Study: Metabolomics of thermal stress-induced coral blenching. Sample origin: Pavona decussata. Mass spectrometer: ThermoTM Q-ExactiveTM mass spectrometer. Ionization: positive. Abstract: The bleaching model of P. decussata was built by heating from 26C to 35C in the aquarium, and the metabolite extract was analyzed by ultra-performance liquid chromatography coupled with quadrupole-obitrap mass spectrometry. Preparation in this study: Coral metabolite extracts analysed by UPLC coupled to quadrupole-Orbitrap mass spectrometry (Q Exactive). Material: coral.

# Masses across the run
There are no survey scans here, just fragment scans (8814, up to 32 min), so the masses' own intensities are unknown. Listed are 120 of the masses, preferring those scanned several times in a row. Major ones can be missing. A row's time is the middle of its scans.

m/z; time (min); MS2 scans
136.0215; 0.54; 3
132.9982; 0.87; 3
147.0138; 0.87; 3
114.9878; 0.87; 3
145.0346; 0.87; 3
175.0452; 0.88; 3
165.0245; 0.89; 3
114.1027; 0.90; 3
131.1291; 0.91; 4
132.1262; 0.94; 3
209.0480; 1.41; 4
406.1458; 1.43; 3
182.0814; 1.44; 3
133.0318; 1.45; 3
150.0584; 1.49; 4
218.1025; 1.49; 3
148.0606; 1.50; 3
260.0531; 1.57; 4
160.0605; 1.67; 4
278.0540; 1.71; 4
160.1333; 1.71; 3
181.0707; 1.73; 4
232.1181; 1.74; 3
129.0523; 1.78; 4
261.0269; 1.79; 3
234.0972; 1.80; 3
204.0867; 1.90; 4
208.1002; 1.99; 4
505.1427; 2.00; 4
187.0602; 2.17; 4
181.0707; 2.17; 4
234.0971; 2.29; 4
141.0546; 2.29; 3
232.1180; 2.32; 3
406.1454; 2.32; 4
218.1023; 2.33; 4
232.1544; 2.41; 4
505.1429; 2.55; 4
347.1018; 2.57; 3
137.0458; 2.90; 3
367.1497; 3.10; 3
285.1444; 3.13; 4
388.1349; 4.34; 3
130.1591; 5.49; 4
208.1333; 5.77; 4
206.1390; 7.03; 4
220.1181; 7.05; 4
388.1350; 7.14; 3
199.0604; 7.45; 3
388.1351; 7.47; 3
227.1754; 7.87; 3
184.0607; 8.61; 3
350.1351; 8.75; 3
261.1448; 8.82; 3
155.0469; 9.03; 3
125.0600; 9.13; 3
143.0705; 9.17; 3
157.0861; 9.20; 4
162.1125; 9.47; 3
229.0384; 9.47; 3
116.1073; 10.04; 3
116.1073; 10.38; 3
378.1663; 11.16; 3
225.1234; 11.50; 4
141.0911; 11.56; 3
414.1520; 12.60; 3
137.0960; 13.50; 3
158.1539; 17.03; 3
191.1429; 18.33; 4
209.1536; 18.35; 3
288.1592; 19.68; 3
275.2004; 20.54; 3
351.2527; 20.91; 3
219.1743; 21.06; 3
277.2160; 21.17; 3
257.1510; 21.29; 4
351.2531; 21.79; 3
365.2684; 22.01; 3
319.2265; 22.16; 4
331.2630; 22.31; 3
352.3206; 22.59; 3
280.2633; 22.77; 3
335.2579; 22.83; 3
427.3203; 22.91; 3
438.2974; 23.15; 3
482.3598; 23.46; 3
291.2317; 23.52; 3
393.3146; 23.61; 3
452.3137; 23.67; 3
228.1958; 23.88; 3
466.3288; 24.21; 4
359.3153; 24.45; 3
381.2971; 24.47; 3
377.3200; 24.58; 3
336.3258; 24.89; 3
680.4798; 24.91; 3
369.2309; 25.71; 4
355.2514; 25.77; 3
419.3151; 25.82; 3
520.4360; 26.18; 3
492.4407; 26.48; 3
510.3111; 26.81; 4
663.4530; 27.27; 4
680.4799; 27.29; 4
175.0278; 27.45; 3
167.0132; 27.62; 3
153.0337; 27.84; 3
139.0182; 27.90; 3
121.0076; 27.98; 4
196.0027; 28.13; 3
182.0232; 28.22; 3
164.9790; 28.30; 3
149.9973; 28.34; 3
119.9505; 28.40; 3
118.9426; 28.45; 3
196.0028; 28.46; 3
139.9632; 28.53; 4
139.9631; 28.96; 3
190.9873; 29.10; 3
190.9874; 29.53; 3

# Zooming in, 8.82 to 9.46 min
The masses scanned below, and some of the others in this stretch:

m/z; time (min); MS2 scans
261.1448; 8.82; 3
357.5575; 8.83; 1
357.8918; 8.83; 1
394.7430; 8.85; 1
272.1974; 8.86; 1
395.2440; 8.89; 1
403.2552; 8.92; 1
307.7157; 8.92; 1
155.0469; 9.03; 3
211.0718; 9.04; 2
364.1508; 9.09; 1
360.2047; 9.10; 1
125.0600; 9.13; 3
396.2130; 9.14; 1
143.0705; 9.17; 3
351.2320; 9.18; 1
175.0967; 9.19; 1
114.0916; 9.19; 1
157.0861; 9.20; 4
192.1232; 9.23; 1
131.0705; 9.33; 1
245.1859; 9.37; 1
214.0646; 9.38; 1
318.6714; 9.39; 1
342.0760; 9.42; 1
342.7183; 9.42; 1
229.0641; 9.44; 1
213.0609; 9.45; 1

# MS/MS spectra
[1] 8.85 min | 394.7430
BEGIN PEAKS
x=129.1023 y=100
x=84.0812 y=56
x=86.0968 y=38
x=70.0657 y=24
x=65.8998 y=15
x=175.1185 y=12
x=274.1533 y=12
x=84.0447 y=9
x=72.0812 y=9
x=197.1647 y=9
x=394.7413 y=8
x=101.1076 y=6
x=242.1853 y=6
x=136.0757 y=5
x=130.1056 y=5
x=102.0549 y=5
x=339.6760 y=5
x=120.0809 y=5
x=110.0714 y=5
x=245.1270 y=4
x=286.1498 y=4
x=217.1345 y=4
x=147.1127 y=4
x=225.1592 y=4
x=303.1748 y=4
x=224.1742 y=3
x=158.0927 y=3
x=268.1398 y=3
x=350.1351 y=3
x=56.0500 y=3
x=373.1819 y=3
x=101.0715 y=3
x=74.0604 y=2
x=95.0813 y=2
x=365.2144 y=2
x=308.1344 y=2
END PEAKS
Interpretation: Fragments with one fitting formula: 136.0757 C8H10NO+, 129.1023 C6H13N2O+, 101.1076 C5H13N2+, 86.0968 C5H12N+, 84.0812 C5H10N+, 84.0447 C4H6NO+, 72.0812 C4H10N+, 70.0657 C4H8N+. Possible markers: 86.0968 (leucine or isoleucine immonium), 84.0812 (lysine or pipecolate immonium), 70.0657 (proline immonium).

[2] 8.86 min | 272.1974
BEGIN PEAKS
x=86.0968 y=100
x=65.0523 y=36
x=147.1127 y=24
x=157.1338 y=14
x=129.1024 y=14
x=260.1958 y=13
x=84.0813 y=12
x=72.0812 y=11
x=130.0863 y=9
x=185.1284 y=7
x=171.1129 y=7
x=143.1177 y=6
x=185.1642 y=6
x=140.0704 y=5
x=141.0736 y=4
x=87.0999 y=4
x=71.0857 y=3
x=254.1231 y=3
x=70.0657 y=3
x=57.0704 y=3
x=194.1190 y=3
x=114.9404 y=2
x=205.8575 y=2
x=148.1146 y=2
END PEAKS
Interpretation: Fragments with one fitting formula: 171.1129 C8H15N2O2+, 157.1338 C8H17N2O+, 147.1127 C6H15N2O2+, 130.0863 C6H12NO2+, 129.1024 C6H13N2O+, 86.0968 C5H12N+, 84.0813 C5H10N+, 72.0812 C4H10N+. Possible markers: 86.0968 (leucine or isoleucine immonium).

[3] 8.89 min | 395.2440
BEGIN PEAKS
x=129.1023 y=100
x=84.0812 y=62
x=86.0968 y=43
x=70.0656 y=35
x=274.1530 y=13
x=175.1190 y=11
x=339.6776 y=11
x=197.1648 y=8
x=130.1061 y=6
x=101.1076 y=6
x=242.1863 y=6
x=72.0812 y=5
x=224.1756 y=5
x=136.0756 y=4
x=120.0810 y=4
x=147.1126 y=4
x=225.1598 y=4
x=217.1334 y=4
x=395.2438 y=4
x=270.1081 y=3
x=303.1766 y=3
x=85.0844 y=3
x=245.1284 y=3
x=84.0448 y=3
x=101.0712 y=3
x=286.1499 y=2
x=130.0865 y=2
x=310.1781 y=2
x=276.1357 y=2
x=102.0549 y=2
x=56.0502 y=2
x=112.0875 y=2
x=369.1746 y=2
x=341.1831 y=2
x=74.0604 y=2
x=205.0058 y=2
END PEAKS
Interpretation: Candidate ion formulas, none certain: C23H31N4O2+ 0.44. Fragments with one fitting formula: 129.1023 C6H13N2O+, 101.1076 C5H13N2+, 86.0968 C5H12N+, 84.0812 C5H10N+, 72.0812 C4H10N+, 70.0656 C4H8N+. Possible markers: 86.0968 (leucine or isoleucine immonium), 84.0812 (lysine or pipecolate immonium), 70.0656 (proline immonium).

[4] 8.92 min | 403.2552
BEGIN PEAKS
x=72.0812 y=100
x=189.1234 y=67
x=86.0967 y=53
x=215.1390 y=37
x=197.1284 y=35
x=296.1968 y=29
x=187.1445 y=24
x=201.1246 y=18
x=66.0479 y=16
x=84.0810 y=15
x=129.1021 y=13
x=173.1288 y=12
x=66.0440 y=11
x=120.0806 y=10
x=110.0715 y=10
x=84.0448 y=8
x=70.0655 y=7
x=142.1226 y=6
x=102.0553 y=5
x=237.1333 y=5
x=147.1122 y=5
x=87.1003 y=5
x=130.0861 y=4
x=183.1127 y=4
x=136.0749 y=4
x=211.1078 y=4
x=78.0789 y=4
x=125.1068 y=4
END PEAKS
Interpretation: Ion C18H35N4O6+, likely [M+H]+ of C18H34N4O6; structure open. Estimated probability 0.97.
Fragment ions:
296.1968 C15H26N3O3+
237.1333 C10H21O6+
215.1390 C10H19N2O3+
201.1246 C9H17N2O3+
197.1284 C10H17N2O2+
189.1234 C8H17N2O3+
187.1445 C9H19N2O2+
183.1127 C9H15N2O2+
173.1288 C8H17N2O2+
147.1122 C6H15N2O2+
142.1226 C8H16NO+
130.0861 C6H12NO2+
129.1021 C6H13N2O+
120.0806 C8H10N+
110.0715 C5H8N3+
102.0553 C4H8NO2+
86.0967 C5H12N+
84.0810 C5H10N+
84.0448 C4H6NO+
72.0812 C4H10N+
70.0655 C4H8N+
Chance of each structure for C18H34N4O6 [M+H]+:
0.12 CC(C)CC(N)C(=O)NC(C(=O)NC(C(=O)NC(C)C(=O)O)C(C)C)C(C)O (in silico)
0.03 CCC(C)C(N)C(=O)NC(C(=O)NC(C(=O)NC(C)C(=O)O)C(C)C)C(C)O (in silico)
0.85 other

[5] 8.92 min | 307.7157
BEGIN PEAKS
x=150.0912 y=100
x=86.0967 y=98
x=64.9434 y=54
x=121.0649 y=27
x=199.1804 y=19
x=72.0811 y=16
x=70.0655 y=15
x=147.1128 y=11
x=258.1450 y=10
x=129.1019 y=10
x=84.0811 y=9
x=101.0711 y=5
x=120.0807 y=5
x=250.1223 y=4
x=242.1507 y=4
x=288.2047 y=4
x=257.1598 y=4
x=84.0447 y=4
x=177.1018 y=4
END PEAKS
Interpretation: Fragments with one fitting formula: 101.0711 C4H9N2O+, 86.0967 C5H12N+, 84.0811 C5H10N+, 72.0811 C4H10N+, 70.0655 C4H8N+. Possible markers: 86.0967 (leucine or isoleucine immonium).

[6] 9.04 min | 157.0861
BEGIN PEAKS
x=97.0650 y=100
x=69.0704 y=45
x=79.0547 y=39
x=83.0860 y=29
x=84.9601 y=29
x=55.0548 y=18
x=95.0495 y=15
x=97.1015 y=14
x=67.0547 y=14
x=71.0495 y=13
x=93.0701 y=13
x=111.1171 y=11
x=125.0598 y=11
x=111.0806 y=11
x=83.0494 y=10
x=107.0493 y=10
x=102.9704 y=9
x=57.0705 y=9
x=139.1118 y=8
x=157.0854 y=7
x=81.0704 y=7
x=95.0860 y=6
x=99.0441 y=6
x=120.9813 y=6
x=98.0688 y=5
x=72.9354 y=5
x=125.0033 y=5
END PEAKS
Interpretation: Ion formula C8H13O3+; adduct and structure open. Estimated probability 1.00.
Fragment ions:
157.0854 C8H13O3+ precursor
125.0598 C7H9O2+
111.0806 C7H11O+
107.0493 C7H7O+
99.0441 C5H7O2+
97.0650 C6H9O+
95.0860 C7H11+
95.0495 C6H7O+
93.0701 C7H9+
83.0860 C6H11+
83.0494 C5H7O+
81.0704 C6H9+
79.0547 C6H7+
71.0495 C4H7O+
69.0704 C5H9+
67.0547 C5H7+
57.0705 C4H9+
55.0548 C4H7+

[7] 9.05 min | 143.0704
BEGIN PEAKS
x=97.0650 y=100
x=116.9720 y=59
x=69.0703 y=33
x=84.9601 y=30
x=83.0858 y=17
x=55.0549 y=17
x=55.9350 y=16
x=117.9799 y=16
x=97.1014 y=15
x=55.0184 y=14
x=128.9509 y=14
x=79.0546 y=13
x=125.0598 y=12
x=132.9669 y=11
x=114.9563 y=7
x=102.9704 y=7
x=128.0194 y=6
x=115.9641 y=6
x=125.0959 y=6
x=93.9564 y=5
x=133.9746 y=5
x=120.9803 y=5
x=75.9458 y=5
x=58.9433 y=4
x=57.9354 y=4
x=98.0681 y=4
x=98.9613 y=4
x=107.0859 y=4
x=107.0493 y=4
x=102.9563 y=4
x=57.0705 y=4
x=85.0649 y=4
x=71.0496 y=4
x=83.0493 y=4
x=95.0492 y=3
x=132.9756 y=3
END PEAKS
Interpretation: Ion C7H11O3+, likely [M+H]+ of C7H10O3; structure open. Estimated probability 0.92.
Fragment ions:
125.0598 C7H9O2+
107.0493 C7H7O+
97.0650 C6H9O+
79.0546 C6H7+
69.0703 C5H9+
55.0549 C4H7+
55.0184 C3H3O+
Chance of each structure for C7H10O3 [M+H]+:
0.28 5-Ethyl-3-hydroxy-4-methyl-2(5H)-furanone, (+)-, CCC1OC(=O)C(O)=C1C
0.72 other

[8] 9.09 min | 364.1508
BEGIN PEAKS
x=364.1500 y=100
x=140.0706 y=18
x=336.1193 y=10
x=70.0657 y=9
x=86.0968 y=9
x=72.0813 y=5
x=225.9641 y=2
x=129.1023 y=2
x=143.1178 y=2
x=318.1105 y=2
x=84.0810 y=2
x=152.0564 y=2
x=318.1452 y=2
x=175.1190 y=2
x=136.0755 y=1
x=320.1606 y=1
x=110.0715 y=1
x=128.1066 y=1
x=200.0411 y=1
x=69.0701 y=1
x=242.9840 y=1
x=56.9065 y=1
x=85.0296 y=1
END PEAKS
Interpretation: Best ion formula, uncertain: C17H22N3O6+. Estimated probability 0.53.
Fragment ions:
364.1500 C17H22N3O6+ precursor
336.1193 C15H18N3O6+
320.1606 C16H22N3O4+
318.1452 C16H20N3O4+
152.0564 C4H10NO5+
143.1178 C7H15N2O+
140.0706 C7H10NO2+
136.0755 C8H10NO+
129.1023 C6H13N2O+
128.1066 C7H14NO+
110.0715 C5H8N3+
86.0968 C5H12N+
85.0296 C4H5O2+
84.0810 C5H10N+
72.0813 C4H10N+
70.0657 C4H8N+
69.0701 C5H9+

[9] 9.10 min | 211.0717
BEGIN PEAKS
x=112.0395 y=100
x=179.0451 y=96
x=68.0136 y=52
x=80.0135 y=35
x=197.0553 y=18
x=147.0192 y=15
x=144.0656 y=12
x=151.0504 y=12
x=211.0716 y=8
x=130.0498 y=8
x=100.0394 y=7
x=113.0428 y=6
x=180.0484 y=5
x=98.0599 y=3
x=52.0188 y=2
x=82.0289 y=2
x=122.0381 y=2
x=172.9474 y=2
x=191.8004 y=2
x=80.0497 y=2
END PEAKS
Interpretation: Tentatively dimethyl 2,4-dicyanopentanedioate, COC(=O)C(C#N)CC(C#N)C(=O)OC (C9H10N2O4, [M+H]+). Estimated probability 0.60. Class: Carboxylic acids and derivatives.
Fragment ions:
211.0716 C9H11N2O4+ precursor
197.0553 C8H9N2O4+
179.0451 C8H7N2O3+
151.0504 C7H7N2O2+
144.0656 C6H10NO3+
130.0498 C5H8NO3+
112.0395 C5H6NO2+
100.0394 C4H6NO2+
80.0135 C4H2NO+
68.0136 C3H2NO+
Chance of each structure for C9H10N2O4 [M+H]+:
0.60 dimethyl 2,4-dicyanopentanedioate, COC(=O)C(C#N)CC(C#N)C(=O)OC
0.40 other

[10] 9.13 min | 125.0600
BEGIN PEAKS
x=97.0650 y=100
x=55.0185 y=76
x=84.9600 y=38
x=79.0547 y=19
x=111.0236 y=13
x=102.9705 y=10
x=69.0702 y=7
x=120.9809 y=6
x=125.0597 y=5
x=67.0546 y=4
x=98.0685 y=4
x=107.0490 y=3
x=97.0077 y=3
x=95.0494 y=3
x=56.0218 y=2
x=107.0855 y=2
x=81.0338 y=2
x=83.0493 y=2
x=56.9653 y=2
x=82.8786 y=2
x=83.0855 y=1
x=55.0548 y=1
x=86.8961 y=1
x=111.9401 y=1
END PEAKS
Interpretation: Appears at about the same time as scan 7, and together they fit one molecule, C7H10O3, as [M+H]+ there and [M+H-H2O]+ here. The ion is then C7H9O2+.
Fragment ions:
125.0597 C7H9O2+ precursor
97.0650 C6H9O+
79.0547 C6H7+
69.0702 C5H9+
67.0546 C5H7+
55.0185 C3H3O+

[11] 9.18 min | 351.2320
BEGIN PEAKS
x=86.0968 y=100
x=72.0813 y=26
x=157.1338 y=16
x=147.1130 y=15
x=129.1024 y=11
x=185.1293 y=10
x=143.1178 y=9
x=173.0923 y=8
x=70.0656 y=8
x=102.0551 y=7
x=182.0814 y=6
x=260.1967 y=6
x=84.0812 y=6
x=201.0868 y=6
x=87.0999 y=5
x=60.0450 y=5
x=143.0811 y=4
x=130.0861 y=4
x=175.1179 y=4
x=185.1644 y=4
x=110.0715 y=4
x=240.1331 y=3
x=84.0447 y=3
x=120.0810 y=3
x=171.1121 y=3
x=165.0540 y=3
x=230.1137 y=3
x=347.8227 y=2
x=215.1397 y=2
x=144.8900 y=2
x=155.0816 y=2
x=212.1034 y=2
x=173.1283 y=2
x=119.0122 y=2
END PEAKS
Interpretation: Fragments with one fitting formula: 157.1338 C8H17N2O+, 147.1130 C6H15N2O2+, 129.1024 C6H13N2O+, 102.0551 C4H8NO2+, 86.0968 C5H12N+, 84.0812 C5H10N+, 72.0813 C4H10N+, 70.0656 C4H8N+. Possible markers: 86.0968 (leucine or isoleucine immonium).

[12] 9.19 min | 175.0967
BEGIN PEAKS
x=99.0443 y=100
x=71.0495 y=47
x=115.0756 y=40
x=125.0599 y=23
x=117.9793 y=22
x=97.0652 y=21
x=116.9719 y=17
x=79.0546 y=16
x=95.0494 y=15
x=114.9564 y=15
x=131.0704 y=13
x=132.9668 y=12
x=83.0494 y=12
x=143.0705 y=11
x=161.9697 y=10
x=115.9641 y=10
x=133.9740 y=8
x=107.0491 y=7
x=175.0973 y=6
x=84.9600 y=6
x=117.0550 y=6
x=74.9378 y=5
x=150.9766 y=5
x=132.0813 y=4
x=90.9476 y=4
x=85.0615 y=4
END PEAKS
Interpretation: Ion formula C8H15O4+; adduct and structure open. Estimated probability 1.00.
Fragment ions:
175.0973 C8H15O4+ precursor
143.0705 C7H11O3+
131.0704 C6H11O3+
125.0599 C7H9O2+
117.0550 C5H9O3+
115.0756 C6H11O2+
107.0491 C7H7O+
99.0443 C5H7O2+
97.0652 C6H9O+
95.0494 C6H7O+
83.0494 C5H7O+
79.0546 C6H7+
71.0495 C4H7O+

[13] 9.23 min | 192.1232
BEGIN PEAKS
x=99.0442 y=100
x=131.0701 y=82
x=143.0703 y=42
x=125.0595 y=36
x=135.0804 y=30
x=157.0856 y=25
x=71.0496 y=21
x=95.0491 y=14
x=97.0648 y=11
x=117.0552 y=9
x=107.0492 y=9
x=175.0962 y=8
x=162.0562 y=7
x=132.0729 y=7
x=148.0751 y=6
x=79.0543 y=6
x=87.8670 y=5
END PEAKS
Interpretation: Ion formula C8H18NO4+; adduct and structure open. Estimated probability 1.00.
Fragment ions:
175.0962 C8H15O4+
157.0856 C8H13O3+
143.0703 C7H11O3+
131.0701 C6H11O3+
125.0595 C7H9O2+
117.0552 C5H9O3+
107.0492 C7H7O+
99.0442 C5H7O2+
97.0648 C6H9O+
95.0491 C6H7O+
79.0543 C6H7+
71.0496 C4H7O+

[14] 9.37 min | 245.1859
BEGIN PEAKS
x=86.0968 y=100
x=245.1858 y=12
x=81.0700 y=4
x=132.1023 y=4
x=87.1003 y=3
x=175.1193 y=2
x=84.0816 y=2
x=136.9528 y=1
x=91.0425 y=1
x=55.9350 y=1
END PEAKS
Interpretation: Ion C12H25N2O3+, likely [M+H]+ of C12H24N2O3; structure open. Estimated probability 0.99. Class: Carboxylic acids and derivatives.
Fragment ions:
245.1858 C12H25N2O3+ precursor
86.0968 C5H12N+
81.0700 C6H9+
Chance of each structure for C12H24N2O3 [M+H]+:
0.06 Isoleucylisoleucine, CCC(C)C(N)C(=O)NC(C(=O)O)C(C)CC
0.05 Leucylleucine, CC(C)CC(N)C(=O)NC(CC(C)C)C(=O)O
0.05 H-Leu-Ile-OH, CCC(C)C(NC(=O)C(N)CC(C)C)C(=O)O
0.04 H-Ile-Leu-OH, CCC(C)C(N)C(=O)NC(CC(C)C)C(=O)O
0.80 other

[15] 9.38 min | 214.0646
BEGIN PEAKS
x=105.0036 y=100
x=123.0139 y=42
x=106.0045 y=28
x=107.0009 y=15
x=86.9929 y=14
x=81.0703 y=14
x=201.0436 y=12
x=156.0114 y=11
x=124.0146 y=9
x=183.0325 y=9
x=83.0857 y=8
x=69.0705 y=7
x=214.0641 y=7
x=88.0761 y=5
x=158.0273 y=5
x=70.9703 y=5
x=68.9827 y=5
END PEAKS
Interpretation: Fragments with one fitting formula: 88.0761 C4H10NO+, 83.0857 C6H11+, 81.0703 C6H9+, 69.0705 C5H9+.

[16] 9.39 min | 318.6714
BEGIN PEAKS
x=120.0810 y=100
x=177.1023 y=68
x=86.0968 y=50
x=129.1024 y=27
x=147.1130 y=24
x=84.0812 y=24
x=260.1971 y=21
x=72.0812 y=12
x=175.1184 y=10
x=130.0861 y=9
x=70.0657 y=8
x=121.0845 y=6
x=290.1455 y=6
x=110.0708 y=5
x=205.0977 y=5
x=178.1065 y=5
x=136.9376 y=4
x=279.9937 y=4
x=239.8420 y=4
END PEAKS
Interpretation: Fragments with one fitting formula: 86.0968 C5H12N+, 84.0812 C5H10N+, 72.0812 C4H10N+, 70.0657 C4H8N+. Possible markers: 86.0968 (leucine or isoleucine immonium), 84.0812 (lysine or pipecolate immonium).

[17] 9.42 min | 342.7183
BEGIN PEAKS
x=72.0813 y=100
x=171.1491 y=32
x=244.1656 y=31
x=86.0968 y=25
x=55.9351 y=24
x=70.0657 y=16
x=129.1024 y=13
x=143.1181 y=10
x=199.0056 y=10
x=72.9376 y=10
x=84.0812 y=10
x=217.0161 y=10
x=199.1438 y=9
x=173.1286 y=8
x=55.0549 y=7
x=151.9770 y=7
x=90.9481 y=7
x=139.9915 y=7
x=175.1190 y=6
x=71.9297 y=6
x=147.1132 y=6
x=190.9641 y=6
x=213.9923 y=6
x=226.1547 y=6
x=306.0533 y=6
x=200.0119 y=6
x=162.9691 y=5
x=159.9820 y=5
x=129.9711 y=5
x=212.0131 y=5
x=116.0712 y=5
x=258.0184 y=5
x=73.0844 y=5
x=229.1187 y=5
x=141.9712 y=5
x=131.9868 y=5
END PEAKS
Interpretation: Fragments with one fitting formula: 129.1024 C6H13N2O+, 86.0968 C5H12N+, 84.0812 C5H10N+, 72.0813 C4H10N+, 70.0657 C4H8N+, 55.0549 C4H7+. Possible markers: 86.0968 (leucine or isoleucine immonium), 70.0657 (proline immonium).

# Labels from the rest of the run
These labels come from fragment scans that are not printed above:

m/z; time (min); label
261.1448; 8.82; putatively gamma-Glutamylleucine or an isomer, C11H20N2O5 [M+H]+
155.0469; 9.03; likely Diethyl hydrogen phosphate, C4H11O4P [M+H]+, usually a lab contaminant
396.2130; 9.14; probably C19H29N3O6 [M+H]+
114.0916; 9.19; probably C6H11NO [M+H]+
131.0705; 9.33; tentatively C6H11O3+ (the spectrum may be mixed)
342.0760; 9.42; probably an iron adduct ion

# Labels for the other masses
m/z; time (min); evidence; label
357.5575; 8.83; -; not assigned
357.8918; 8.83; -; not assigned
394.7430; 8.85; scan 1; not assigned
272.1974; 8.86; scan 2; not assigned
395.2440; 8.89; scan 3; not assigned
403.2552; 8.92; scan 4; probably C18H34N4O6 [M+H]+
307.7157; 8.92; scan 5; not assigned
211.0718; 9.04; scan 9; tentatively dimethyl 2,4-dicyanopentanedioate, C9H10N2O4 [M+H]+
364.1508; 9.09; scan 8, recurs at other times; tentatively C17H22N3O6+ (perhaps background, or a peak's tail)
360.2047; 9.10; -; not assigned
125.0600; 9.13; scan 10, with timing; probably [M+H-H2O]+ of the molecule that gives 143.0705 (C7H10O3)
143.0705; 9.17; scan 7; probably C7H10O3 [M+H]+
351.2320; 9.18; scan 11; not assigned
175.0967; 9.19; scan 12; C8H15O4+
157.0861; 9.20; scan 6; C8H13O3+
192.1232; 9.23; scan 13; C8H18NO4+
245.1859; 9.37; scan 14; probably C12H24N2O3 [M+H]+
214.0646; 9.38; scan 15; not assigned
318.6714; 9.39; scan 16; not assigned
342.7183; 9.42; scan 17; not assigned
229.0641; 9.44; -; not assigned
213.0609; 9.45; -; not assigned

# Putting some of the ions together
- At 9.17 min, 2 masses probably come from one molecule, C7H10O3: 143.0705 [M+H]+ and 125.0600 [M+H-H2O]+.